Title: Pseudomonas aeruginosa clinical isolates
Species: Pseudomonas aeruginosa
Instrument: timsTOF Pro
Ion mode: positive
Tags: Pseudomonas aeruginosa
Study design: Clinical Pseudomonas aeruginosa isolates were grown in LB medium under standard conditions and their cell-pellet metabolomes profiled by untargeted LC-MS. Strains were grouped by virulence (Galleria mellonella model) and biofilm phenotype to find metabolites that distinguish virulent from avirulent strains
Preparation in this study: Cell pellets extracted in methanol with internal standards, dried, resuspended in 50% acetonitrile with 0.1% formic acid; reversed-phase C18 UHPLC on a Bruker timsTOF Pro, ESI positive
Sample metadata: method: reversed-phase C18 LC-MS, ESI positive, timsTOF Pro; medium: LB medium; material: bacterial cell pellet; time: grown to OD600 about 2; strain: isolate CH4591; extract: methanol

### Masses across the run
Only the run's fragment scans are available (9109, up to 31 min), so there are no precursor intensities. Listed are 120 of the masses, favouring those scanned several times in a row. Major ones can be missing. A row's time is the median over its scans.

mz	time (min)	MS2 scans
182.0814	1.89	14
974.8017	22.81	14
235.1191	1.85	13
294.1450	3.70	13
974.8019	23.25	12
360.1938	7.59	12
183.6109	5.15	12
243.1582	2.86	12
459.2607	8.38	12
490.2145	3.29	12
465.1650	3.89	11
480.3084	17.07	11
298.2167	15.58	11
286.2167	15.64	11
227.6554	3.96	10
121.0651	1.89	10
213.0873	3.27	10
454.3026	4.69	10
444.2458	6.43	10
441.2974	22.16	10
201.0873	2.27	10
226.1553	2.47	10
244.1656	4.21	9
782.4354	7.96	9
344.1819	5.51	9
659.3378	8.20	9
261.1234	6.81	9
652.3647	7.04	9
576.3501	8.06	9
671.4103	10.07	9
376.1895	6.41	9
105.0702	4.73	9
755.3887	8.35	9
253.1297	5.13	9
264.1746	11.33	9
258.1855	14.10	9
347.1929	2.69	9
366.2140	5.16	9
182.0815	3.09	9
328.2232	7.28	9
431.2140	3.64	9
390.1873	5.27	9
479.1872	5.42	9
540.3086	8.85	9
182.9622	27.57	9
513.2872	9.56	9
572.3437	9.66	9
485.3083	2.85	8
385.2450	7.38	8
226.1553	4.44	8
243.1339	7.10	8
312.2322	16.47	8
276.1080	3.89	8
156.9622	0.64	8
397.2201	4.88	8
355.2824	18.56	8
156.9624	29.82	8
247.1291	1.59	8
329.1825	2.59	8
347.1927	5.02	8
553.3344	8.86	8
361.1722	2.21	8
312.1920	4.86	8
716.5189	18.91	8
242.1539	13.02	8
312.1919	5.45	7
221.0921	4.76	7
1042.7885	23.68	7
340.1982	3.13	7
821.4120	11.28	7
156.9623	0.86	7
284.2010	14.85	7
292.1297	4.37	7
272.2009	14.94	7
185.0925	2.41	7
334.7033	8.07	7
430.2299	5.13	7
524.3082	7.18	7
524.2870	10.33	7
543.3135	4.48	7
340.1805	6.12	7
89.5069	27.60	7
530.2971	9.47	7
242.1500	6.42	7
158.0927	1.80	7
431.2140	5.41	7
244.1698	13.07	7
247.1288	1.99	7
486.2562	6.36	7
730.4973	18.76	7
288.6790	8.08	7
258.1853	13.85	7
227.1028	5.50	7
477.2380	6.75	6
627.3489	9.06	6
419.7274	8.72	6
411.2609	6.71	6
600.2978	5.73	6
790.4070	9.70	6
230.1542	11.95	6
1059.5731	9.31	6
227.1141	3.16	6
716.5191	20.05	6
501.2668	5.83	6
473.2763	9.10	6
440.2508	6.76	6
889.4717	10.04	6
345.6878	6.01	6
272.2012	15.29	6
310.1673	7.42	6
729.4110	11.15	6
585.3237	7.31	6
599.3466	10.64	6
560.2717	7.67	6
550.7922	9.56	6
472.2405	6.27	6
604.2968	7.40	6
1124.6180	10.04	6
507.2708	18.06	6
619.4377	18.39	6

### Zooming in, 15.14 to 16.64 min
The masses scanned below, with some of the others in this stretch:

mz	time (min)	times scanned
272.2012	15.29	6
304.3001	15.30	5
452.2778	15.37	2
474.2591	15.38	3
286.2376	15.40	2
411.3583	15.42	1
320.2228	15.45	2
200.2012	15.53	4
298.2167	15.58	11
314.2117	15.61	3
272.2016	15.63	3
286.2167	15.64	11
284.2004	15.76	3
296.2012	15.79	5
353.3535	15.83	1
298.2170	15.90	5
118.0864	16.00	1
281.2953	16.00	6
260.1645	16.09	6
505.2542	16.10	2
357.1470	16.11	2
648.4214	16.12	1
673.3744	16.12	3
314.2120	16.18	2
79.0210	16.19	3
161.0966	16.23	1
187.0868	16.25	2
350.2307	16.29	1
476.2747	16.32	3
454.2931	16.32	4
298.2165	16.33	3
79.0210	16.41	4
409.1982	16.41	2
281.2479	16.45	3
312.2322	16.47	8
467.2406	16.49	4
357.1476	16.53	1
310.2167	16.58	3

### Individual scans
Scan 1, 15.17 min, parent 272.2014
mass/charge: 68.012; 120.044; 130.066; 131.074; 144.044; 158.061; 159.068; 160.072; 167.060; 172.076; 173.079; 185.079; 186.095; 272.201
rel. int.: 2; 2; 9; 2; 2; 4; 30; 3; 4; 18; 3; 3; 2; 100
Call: Likely 2-Nonylquinolin-4(1h)-One, CCCCCCCCCc1cc(=O)c2ccccc2[nH]1 (C18H25NO, [M+H]+). Class: Quinolines and derivatives.
Possible structures for C18H25NO [M+H]+ (probability):
- 2-Nonylquinolin-4(1h)-One, CCCCCCCCCc1cc(=O)c2ccccc2[nH]1 (0.73)
- none of these (0.27)
Fragment ions:
- m/z 68.012 C3H2NO+
- m/z 120.044 C7H6NO+
- m/z 130.066 C9H8N+
- m/z 144.044 C9H6NO+ (piece *c1cc(=O)c2ccccc2[nH]1)
- m/z 158.061 C10H8NO+ (piece *Cc1cc(=O)c2ccccc2[nH]1)
- m/z 159.068 C10H9NO+•
- m/z 172.076 C11H10NO+ (piece *CCc1cc(=O)c2ccccc2[nH]1)
- m/z 272.201 C18H26NO+ (precursor)

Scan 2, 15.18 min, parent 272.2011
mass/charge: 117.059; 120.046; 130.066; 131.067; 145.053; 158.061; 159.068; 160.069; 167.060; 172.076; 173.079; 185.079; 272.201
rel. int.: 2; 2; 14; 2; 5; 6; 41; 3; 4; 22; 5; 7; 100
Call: Likely 2-Nonylquinolin-4(1h)-One, CCCCCCCCCc1cc(=O)c2ccccc2[nH]1 (C18H25NO, [M+H]+). Class: Quinolines and derivatives.
Possible structures for C18H25NO [M+H]+ (probability):
- 2-Nonylquinolin-4(1h)-One, CCCCCCCCCc1cc(=O)c2ccccc2[nH]1 (0.73)
- none of these (0.27)
Fragment ions:
- m/z 130.066 C9H8N+
- m/z 145.053 C9H7NO+•
- m/z 158.061 C10H8NO+ (piece *Cc1cc(=O)c2ccccc2[nH]1)
- m/z 159.068 C10H9NO+•
- m/z 172.076 C11H10NO+ (piece *CCc1cc(=O)c2ccccc2[nH]1)
- m/z 272.201 C18H26NO+ (precursor)

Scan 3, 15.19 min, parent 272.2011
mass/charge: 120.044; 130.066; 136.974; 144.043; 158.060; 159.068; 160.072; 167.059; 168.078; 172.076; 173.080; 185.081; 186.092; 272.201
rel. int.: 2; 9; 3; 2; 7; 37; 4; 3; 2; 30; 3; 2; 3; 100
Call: Likely 2-Nonylquinolin-4(1h)-One, CCCCCCCCCc1cc(=O)c2ccccc2[nH]1 (C18H25NO, [M+H]+). Class: Quinolines and derivatives.
Possible structures for C18H25NO [M+H]+ (probability):
- 2-Nonylquinolin-4(1h)-One, CCCCCCCCCc1cc(=O)c2ccccc2[nH]1 (0.73)
- none of these (0.27)
Fragment ions:
- m/z 120.044 C7H6NO+
- m/z 130.066 C9H8N+
- m/z 158.060 C10H8NO+ (piece *Cc1cc(=O)c2ccccc2[nH]1)
- m/z 159.068 C10H9NO+•
- m/z 172.076 C11H10NO+ (piece *CCc1cc(=O)c2ccccc2[nH]1)
- m/z 186.092 C12H12NO+ (piece *CCCc1cc(=O)c2ccccc2[nH]1)
- m/z 272.201 C18H26NO+ (precursor)

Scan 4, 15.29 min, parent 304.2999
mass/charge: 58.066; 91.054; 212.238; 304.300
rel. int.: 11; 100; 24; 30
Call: [M]+ of C21H38N: Benzododecinium, CCCCCCCCCCCC[N+](C)(C)Cc1ccccc1, or an isomer much like it. Class: Benzene and substituted derivatives. A better scan would help confirm this.
Fragment ions:
- m/z 58.066 C3H8N+
- m/z 91.054 C7H7+
- m/z 212.238 C14H30N+ (C7H8 lost)
- m/z 304.300 C21H38N+ (precursor)

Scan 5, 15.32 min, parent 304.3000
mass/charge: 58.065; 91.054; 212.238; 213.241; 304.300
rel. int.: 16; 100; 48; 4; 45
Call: The ion is C21H38N+. Class: Benzene and substituted derivatives.
Fragment ions:
- m/z 58.065 C3H8N+
- m/z 91.054 C7H7+
- m/z 212.238 C14H30N+ (C7H8 lost)
- m/z 304.300 C21H38N+ (precursor)

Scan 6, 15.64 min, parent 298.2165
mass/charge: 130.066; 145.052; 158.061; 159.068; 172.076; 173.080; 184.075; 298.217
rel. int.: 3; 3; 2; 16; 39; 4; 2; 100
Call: [M+H]+ of C20H27NO; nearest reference CCCCCCCCC=CCc1cc(=O)c2ccccc2[nH]1, or a close isomer. The spectrum does not place double bonds or branches.
Fragment ions:
- m/z 130.066 C9H8N+
- m/z 158.061 C10H8NO+
- m/z 159.068 C10H9NO+•
- m/z 172.076 C11H10NO+
- m/z 184.075 C12H10NO+
- m/z 298.217 C20H28NO+ (precursor)

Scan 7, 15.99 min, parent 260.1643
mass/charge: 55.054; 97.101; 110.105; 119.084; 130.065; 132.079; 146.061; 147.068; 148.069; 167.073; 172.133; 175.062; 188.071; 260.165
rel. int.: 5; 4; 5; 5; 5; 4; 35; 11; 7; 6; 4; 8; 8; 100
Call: Tentatively 2-heptyl-3-hydroxy-4(1H)-Quinolone, CCCCCCCc1nc2ccccc2c(O)c1O or a related isomer (C16H21NO2, [M+H]+).
Possible structures for C16H21NO2 [M+H]+ (probability):
- 2-heptyl-3-hydroxy-4(1H)-Quinolone, CCCCCCCc1nc2ccccc2c(O)c1O (0.43)
- none of these (0.57)
Fragment ions:
- m/z 55.054 C4H7+
- m/z 97.101 C7H13+
- m/z 130.065 C9H8N+
- m/z 146.061 C9H8NO+
- m/z 147.068 C9H9NO+•
- m/z 172.133 C9H18NO2+ (C7H4 lost)
- m/z 175.062 C10H9NO2+•
- m/z 188.071 C11H10NO2+ (C5H12 lost)
- m/z 260.165 C16H22NO2+ (precursor)

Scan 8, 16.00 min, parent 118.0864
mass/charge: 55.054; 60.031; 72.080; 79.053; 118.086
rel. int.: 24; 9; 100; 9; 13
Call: The ion is C5H12NO2+.

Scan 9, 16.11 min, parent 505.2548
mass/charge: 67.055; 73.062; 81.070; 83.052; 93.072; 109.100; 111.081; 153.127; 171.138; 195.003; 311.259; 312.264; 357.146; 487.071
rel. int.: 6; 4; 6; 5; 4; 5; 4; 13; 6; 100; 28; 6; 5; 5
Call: A weak lead: LPG 16:1, C22H43O9P, [M+Na]+.
Fragment ions:
- m/z 67.055 C5H7+
- m/z 81.070 C6H9+
- m/z 111.081 C7H11O+
- m/z 153.127 C10H17O+
- m/z 171.138 C10H19O2+
- m/z 195.003 C3H9NaO6P+
- m/z 311.259 C19H35O3+

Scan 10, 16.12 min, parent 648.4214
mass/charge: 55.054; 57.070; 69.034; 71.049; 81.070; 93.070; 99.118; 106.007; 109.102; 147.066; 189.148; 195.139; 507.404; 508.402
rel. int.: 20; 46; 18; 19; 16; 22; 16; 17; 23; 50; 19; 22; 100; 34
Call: Ranked ion formulas (unconfirmed): C35H58N3O8+, score 0.72. If right, neutral C35H57N3O8, [M+H]+. Assuming C35H58N3O8+: assigned ions: 508.402 C30H54NO5+, 507.404 C31H55O5+, 195.139 C12H19O2+, 147.066 C6H11O4+, 109.102 C8H13+, 93.070 C7H9+, 81.070 C6H9+, 71.049 C4H7O+, 69.034 C4H5O+, 57.070 C4H9+, 55.054 C4H7+.

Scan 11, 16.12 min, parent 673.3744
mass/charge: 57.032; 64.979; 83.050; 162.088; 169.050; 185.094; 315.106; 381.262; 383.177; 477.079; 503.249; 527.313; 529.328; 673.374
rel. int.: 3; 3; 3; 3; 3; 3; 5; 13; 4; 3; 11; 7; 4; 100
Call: Ion formula probably C32H58NaO13+. A better scan would help confirm this.

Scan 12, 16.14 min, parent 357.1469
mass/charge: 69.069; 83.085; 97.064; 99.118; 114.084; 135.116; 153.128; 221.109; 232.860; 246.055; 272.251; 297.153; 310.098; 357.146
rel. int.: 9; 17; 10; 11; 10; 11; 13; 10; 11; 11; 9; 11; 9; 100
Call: Fragments with one fitting formula: 153.128 C10H17O+, 99.118 C7H15+.

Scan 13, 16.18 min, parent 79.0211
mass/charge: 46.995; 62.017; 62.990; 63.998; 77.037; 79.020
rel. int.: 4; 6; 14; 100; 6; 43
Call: Likely Dimethyl sulfoxide, C[S+](C)[O-] (C2H6OS, [M+H]+).
Possible structures for C2H6OS [M+H]+ (probability):
- Dimethyl sulfoxide, C[S+](C)[O-] (0.77)
- none of these (0.23)
Fragment ions:
- m/z 46.995 CH3S+ (CH4O lost)
- m/z 62.990 CH3OS+ (CH4 lost)

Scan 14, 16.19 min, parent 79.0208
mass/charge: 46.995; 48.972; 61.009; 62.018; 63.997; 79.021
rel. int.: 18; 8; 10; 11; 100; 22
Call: Likely Dimethyl sulfoxide, C[S+](C)[O-] (C2H6OS, [M+H]+).
Possible structures for C2H6OS [M+H]+ (probability):
- Dimethyl sulfoxide, C[S+](C)[O-] (0.78)
- none of these (0.22)
Fragment ions:
- m/z 46.995 CH3S+ (CH4O lost)
- m/z 79.021 C2H7OS+ (precursor)

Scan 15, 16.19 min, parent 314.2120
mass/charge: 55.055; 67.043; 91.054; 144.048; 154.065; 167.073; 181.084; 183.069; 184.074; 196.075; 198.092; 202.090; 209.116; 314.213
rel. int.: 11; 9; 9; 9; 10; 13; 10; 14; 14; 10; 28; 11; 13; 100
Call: Fragments with one fitting formula: 55.055 C4H7+.

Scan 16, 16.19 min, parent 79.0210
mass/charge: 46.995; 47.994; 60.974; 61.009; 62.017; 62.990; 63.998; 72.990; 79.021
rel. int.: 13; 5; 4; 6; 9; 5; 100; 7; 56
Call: Likely Dimethyl sulfoxide, C[S+](C)[O-] (C2H6OS, [M+H]+).
Possible structures for C2H6OS [M+H]+ (probability):
- Dimethyl sulfoxide, C[S+](C)[O-] (0.78)
- none of these (0.22)
Fragment ions:
- m/z 46.995 CH3S+ (CH4O lost)
- m/z 62.990 CH3OS+ (CH4 lost)
- m/z 79.021 C2H7OS+ (precursor)

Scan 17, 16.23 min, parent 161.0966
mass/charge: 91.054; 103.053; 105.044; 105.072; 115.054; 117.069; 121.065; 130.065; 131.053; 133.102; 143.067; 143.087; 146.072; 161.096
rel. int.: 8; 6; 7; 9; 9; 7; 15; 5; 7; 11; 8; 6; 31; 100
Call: The ion is C11H13O+. A better scan would help confirm this.

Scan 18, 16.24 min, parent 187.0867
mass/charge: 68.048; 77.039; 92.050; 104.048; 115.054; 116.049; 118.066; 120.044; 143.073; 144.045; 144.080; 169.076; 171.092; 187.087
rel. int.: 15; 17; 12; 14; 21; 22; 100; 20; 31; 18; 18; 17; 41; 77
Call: Likely Deoxyvasicinone, O=c1c2ccccc2nc2n1CCC2 or a close isomer (C11H10N2O, [M+H]+).
Possible structures for C11H10N2O [M+H]+ (probability):
- Deoxyvasicinone, O=c1c2ccccc2nc2n1CCC2 (0.24)
- 2,3-dihydro-1H-pyrrolo[1,2-a]quinazolin-5-one, O=c1nc2n(c3ccccc13)CCC2 (0.10)
- none of these (0.66)
Fragment ions:
- m/z 77.039 C6H5+
- m/z 92.050 C6H6N+ (C5H5NO lost)
- m/z 115.054 C9H7+ (C2H4N2O lost)
- m/z 116.049 C8H6N+ (C3H5NO lost)
- m/z 118.066 C8H8N+ (C3H3NO lost)
- m/z 120.044 C7H6NO+ (C4H5N lost)
- m/z 143.073 C10H9N+•
- m/z 144.045 C9H6NO+ (C2H5N lost)
- m/z 169.076 C11H9N2+ (H2O lost)
- m/z 187.087 C11H11N2O+ (precursor)

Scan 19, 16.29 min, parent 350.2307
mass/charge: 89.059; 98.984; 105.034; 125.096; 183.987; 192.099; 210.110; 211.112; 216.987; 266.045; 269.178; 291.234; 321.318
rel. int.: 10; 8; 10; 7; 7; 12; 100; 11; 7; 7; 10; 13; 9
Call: Ion formula probably C18H33NNaO4+.
Fragment ions:
- m/z 105.034 C7H5O+
- m/z 125.096 C8H13O+
- m/z 192.099 C9H15NNaO2+
- m/z 210.110 C9H17NNaO3+

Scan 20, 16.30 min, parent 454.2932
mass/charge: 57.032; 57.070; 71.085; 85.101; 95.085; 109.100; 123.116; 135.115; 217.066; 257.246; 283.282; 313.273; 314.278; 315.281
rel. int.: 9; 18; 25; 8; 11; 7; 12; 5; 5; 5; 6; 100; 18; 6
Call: Level 3: LPE 16:0 | C21H44NO7P | [M+H]+. The spectrum gives chain length, not branching or attachment site.
Fragment ions:
- m/z 57.070 C4H9+
- m/z 71.085 C5H11+
- m/z 85.101 C6H13+
- m/z 95.085 C7H11+
- m/z 109.100 C8H13+
- m/z 123.116 C9H15+
- m/z 313.273 C19H37O3+

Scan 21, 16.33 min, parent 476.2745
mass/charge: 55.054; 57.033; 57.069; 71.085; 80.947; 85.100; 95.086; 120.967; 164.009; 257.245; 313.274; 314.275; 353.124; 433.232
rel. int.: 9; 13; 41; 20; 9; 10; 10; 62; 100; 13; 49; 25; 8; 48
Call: Comes out with scan 20, and together they fit one molecule, C21H44NO7P, as [M+H]+ there and [M+Na]+ here. That would make the ion C21H44NNaO7P+.
Fragment ions:
- m/z 55.054 C4H7+
- m/z 57.033 C3H5O+
- m/z 57.069 C4H9+
- m/z 71.085 C5H11+
- m/z 95.086 C7H11+
- m/z 164.009 C2H8NNaO4P+
- m/z 313.274 C19H37O3+
- m/z 433.232 C19H39NaO7P+ (C2H5N lost)

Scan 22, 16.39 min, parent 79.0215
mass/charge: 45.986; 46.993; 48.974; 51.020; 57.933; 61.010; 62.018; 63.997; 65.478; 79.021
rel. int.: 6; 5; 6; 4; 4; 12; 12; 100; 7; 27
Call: Likely Dimethyl sulfoxide, C[S+](C)[O-] (C2H6OS, [M+H]+).
Possible structures for C2H6OS [M+H]+ (probability):
- Dimethyl sulfoxide, C[S+](C)[O-] (0.78)
- none of these (0.22)
Fragment ions:
- m/z 48.974 HOS+ (C2H6 lost)
- m/z 61.010 C2H5S+ (H2O lost)
- m/z 79.021 C2H7OS+ (precursor)

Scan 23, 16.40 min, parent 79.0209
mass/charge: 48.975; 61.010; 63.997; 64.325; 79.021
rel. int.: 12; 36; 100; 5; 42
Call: The ion is C2H7OS+. A better scan would help confirm this.

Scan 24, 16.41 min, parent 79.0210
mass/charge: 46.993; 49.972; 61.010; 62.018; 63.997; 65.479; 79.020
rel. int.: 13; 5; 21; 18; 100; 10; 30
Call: Likely Dimethyl sulfoxide, C[S+](C)[O-] (C2H6OS, [M+H]+). A better scan would help confirm this.
Possible structures for C2H6OS [M+H]+ (probability):
- Dimethyl sulfoxide, C[S+](C)[O-] (0.84)
- none of these (0.16)
Fragment ions:
- m/z 61.010 C2H5S+ (H2O lost)

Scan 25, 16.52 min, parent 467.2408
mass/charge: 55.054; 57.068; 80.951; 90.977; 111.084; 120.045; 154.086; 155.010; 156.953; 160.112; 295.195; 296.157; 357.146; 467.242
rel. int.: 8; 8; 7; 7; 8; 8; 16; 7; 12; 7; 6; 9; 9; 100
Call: Ion formula probably C26H36NaO6+. A better scan would help confirm this.

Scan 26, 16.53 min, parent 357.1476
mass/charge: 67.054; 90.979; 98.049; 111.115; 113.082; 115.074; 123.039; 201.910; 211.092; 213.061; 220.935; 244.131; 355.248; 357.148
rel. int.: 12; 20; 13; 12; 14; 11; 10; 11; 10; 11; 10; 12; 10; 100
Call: Fragments with one fitting formula: 113.082 C4H9N4+, 67.054 C5H7+.

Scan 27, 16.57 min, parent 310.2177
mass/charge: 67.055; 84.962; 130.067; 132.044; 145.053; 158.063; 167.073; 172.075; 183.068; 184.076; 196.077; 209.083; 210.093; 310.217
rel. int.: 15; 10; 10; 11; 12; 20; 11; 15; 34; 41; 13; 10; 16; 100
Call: Fragments with one fitting formula: 67.055 C5H7+.

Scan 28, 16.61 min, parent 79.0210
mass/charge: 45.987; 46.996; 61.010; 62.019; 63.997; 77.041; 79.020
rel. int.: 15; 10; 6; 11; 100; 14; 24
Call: Likely Dimethyl sulfoxide, C[S+](C)[O-] (C2H6OS, [M+H]+).
Possible structures for C2H6OS [M+H]+ (probability):
- Dimethyl sulfoxide, C[S+](C)[O-] (0.76)
- none of these (0.24)
Fragment ions:
- m/z 46.996 CH3S+ (CH4O lost)
- m/z 61.010 C2H5S+ (H2O lost)

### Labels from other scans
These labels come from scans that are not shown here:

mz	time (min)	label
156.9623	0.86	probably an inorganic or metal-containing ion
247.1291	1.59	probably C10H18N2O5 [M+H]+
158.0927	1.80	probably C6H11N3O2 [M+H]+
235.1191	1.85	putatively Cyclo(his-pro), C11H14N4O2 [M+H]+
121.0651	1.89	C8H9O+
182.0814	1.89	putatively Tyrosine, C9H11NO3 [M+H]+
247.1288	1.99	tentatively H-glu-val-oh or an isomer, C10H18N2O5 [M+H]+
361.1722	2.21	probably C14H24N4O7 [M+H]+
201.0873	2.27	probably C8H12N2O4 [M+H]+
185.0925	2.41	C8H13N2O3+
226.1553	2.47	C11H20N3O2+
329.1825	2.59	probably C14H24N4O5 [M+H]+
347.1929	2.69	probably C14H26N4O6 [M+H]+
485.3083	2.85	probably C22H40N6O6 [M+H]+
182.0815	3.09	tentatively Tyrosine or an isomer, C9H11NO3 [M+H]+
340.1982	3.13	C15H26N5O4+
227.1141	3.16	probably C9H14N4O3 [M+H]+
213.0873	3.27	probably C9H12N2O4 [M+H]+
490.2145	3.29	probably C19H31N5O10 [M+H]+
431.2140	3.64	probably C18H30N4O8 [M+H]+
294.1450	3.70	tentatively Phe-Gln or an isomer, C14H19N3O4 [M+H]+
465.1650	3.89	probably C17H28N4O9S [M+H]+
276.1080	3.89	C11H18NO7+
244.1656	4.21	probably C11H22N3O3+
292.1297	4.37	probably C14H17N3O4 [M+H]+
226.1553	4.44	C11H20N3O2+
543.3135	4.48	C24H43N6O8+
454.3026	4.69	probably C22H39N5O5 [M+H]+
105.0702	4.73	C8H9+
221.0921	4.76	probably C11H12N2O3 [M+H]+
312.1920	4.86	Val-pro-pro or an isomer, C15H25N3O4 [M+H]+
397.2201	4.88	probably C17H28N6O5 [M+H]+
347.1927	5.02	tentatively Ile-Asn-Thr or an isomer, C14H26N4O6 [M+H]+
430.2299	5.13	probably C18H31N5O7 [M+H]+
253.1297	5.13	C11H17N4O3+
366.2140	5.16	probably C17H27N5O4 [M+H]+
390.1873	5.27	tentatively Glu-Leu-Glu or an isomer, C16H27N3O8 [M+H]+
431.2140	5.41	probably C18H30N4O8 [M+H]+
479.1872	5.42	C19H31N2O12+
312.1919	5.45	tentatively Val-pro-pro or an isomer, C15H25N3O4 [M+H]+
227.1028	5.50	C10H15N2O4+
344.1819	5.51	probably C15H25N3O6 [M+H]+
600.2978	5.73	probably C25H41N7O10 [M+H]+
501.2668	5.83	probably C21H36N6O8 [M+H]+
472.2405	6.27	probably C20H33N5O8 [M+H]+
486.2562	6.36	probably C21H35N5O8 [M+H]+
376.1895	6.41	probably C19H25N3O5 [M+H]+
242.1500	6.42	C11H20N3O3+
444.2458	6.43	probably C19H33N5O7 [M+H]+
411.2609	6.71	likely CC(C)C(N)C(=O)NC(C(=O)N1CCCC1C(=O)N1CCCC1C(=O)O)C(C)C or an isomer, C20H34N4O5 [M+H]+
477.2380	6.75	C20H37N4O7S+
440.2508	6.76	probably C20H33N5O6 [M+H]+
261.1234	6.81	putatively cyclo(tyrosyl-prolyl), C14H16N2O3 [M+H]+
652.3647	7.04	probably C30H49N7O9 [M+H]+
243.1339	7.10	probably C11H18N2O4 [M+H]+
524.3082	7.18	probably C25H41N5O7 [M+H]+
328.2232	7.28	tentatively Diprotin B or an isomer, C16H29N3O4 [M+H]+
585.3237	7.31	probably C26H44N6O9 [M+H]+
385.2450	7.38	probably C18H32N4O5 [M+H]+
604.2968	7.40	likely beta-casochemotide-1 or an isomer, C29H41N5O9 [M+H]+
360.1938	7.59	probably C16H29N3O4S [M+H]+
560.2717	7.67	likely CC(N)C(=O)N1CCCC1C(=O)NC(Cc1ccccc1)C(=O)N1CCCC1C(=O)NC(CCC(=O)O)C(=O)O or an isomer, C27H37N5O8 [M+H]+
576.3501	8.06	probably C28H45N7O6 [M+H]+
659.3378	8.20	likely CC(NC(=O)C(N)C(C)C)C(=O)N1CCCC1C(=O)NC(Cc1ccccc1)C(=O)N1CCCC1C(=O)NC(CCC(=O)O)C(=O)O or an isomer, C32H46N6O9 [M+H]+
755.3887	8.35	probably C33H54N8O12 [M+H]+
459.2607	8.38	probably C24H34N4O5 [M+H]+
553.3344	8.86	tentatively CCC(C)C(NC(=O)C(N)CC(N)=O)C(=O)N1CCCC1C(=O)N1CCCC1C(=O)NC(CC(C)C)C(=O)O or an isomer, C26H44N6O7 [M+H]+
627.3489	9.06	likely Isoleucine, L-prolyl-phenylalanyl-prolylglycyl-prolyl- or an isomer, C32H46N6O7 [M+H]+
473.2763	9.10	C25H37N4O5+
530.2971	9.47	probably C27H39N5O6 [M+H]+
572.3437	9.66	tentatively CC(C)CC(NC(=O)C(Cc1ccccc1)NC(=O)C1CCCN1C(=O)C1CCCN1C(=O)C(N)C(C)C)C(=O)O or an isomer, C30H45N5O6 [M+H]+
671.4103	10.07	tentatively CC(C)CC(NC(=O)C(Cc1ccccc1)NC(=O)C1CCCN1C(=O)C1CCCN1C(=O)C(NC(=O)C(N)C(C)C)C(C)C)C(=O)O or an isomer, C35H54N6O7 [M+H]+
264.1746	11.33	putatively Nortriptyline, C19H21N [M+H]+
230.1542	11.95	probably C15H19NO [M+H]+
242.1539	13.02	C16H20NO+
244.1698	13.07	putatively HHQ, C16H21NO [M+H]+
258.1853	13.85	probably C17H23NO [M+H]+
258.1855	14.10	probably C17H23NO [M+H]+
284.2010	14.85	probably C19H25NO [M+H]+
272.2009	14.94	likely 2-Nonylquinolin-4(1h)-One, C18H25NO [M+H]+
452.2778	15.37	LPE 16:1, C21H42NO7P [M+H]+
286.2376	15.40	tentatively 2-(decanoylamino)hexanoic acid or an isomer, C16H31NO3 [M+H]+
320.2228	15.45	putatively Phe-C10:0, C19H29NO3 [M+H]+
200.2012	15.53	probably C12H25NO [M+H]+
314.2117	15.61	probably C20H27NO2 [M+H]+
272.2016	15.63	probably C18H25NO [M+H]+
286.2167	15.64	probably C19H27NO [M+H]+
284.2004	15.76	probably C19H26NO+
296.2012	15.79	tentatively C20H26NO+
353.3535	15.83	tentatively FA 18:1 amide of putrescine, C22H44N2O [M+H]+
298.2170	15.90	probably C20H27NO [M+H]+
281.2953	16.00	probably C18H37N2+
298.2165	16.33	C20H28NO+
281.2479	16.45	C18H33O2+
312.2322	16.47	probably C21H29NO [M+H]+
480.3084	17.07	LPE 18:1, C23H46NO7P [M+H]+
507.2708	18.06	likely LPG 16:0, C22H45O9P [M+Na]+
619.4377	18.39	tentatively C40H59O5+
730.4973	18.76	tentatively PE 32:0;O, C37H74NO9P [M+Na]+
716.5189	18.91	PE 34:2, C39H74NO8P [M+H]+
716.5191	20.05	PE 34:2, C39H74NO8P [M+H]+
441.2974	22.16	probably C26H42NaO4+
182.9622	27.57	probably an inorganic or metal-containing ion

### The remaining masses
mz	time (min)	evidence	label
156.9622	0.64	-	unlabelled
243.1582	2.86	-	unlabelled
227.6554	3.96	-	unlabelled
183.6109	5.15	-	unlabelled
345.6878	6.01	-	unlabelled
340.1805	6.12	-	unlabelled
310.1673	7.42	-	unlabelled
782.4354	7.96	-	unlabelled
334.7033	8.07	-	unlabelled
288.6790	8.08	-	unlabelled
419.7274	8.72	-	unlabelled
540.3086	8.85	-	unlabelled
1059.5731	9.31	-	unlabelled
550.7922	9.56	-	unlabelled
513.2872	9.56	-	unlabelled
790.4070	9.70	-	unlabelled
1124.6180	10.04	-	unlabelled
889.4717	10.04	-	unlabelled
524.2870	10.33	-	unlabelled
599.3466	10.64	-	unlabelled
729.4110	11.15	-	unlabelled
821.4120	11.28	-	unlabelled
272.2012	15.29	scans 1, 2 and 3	likely 2-Nonylquinolin-4(1h)-One, C18H25NO [M+H]+
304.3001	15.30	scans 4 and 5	likely Benzododecinium or an isomer, C21H38N [M]+, usually a lab contaminant
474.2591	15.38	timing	probably [M+Na]+ of the molecule that gives 452.2778 (LPE 16:1)
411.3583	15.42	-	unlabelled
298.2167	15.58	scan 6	tentatively CCCCCCCCC=CCc1cc(=O)c2ccccc2[nH]1 or an isomer, C20H27NO [M+H]+
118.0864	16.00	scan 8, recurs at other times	probably C5H12NO2+ (perhaps background, or a peak's tail)
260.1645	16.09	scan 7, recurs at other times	tentatively 2-heptyl-3-hydroxy-4(1H)-Quinolone or an isomer, C16H21NO2 [M+H]+ (perhaps background, or a peak's tail)
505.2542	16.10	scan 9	tentatively LPG 16:1, C22H43O9P [M+Na]+
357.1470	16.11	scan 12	unlabelled
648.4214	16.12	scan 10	unlabelled
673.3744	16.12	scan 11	tentatively C32H58NaO13+
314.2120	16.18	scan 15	unlabelled
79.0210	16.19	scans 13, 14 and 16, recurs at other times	likely Dimethyl sulfoxide, C2H6OS [M+H]+, usually a lab contaminant (perhaps background, or a peak's tail)
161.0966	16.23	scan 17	probably C11H13O+
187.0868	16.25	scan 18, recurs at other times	likely Deoxyvasicinone or an isomer, C11H10N2O [M+H]+ (perhaps background, or a peak's tail)
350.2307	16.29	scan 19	tentatively C18H33NNaO4+
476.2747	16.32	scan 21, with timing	probably [M+Na]+ of the molecule that gives 454.2931 (LPE 16:0)
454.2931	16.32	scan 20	LPE 16:0, C21H44NO7P [M+H]+
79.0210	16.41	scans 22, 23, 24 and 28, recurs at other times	likely Dimethyl sulfoxide, C2H6OS [M+H]+, usually a lab contaminant (perhaps background, or a peak's tail)
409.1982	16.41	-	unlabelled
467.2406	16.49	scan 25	tentatively C26H36NaO6+
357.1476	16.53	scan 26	unlabelled
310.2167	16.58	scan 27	unlabelled
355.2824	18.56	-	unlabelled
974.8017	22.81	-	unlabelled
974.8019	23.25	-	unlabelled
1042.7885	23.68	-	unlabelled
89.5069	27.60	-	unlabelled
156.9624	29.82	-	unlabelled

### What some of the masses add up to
- At 15.37 min, 2 masses probably come from one molecule, LPE 16:1 (C21H42NO7P): 452.2778 [M+H]+ and 474.2591 [M+Na]+.
- At 16.32 min, 2 masses probably come from one molecule, LPE 16:0 (C21H44NO7P): 454.2931 [M+H]+ and 476.2747 [M+Na]+.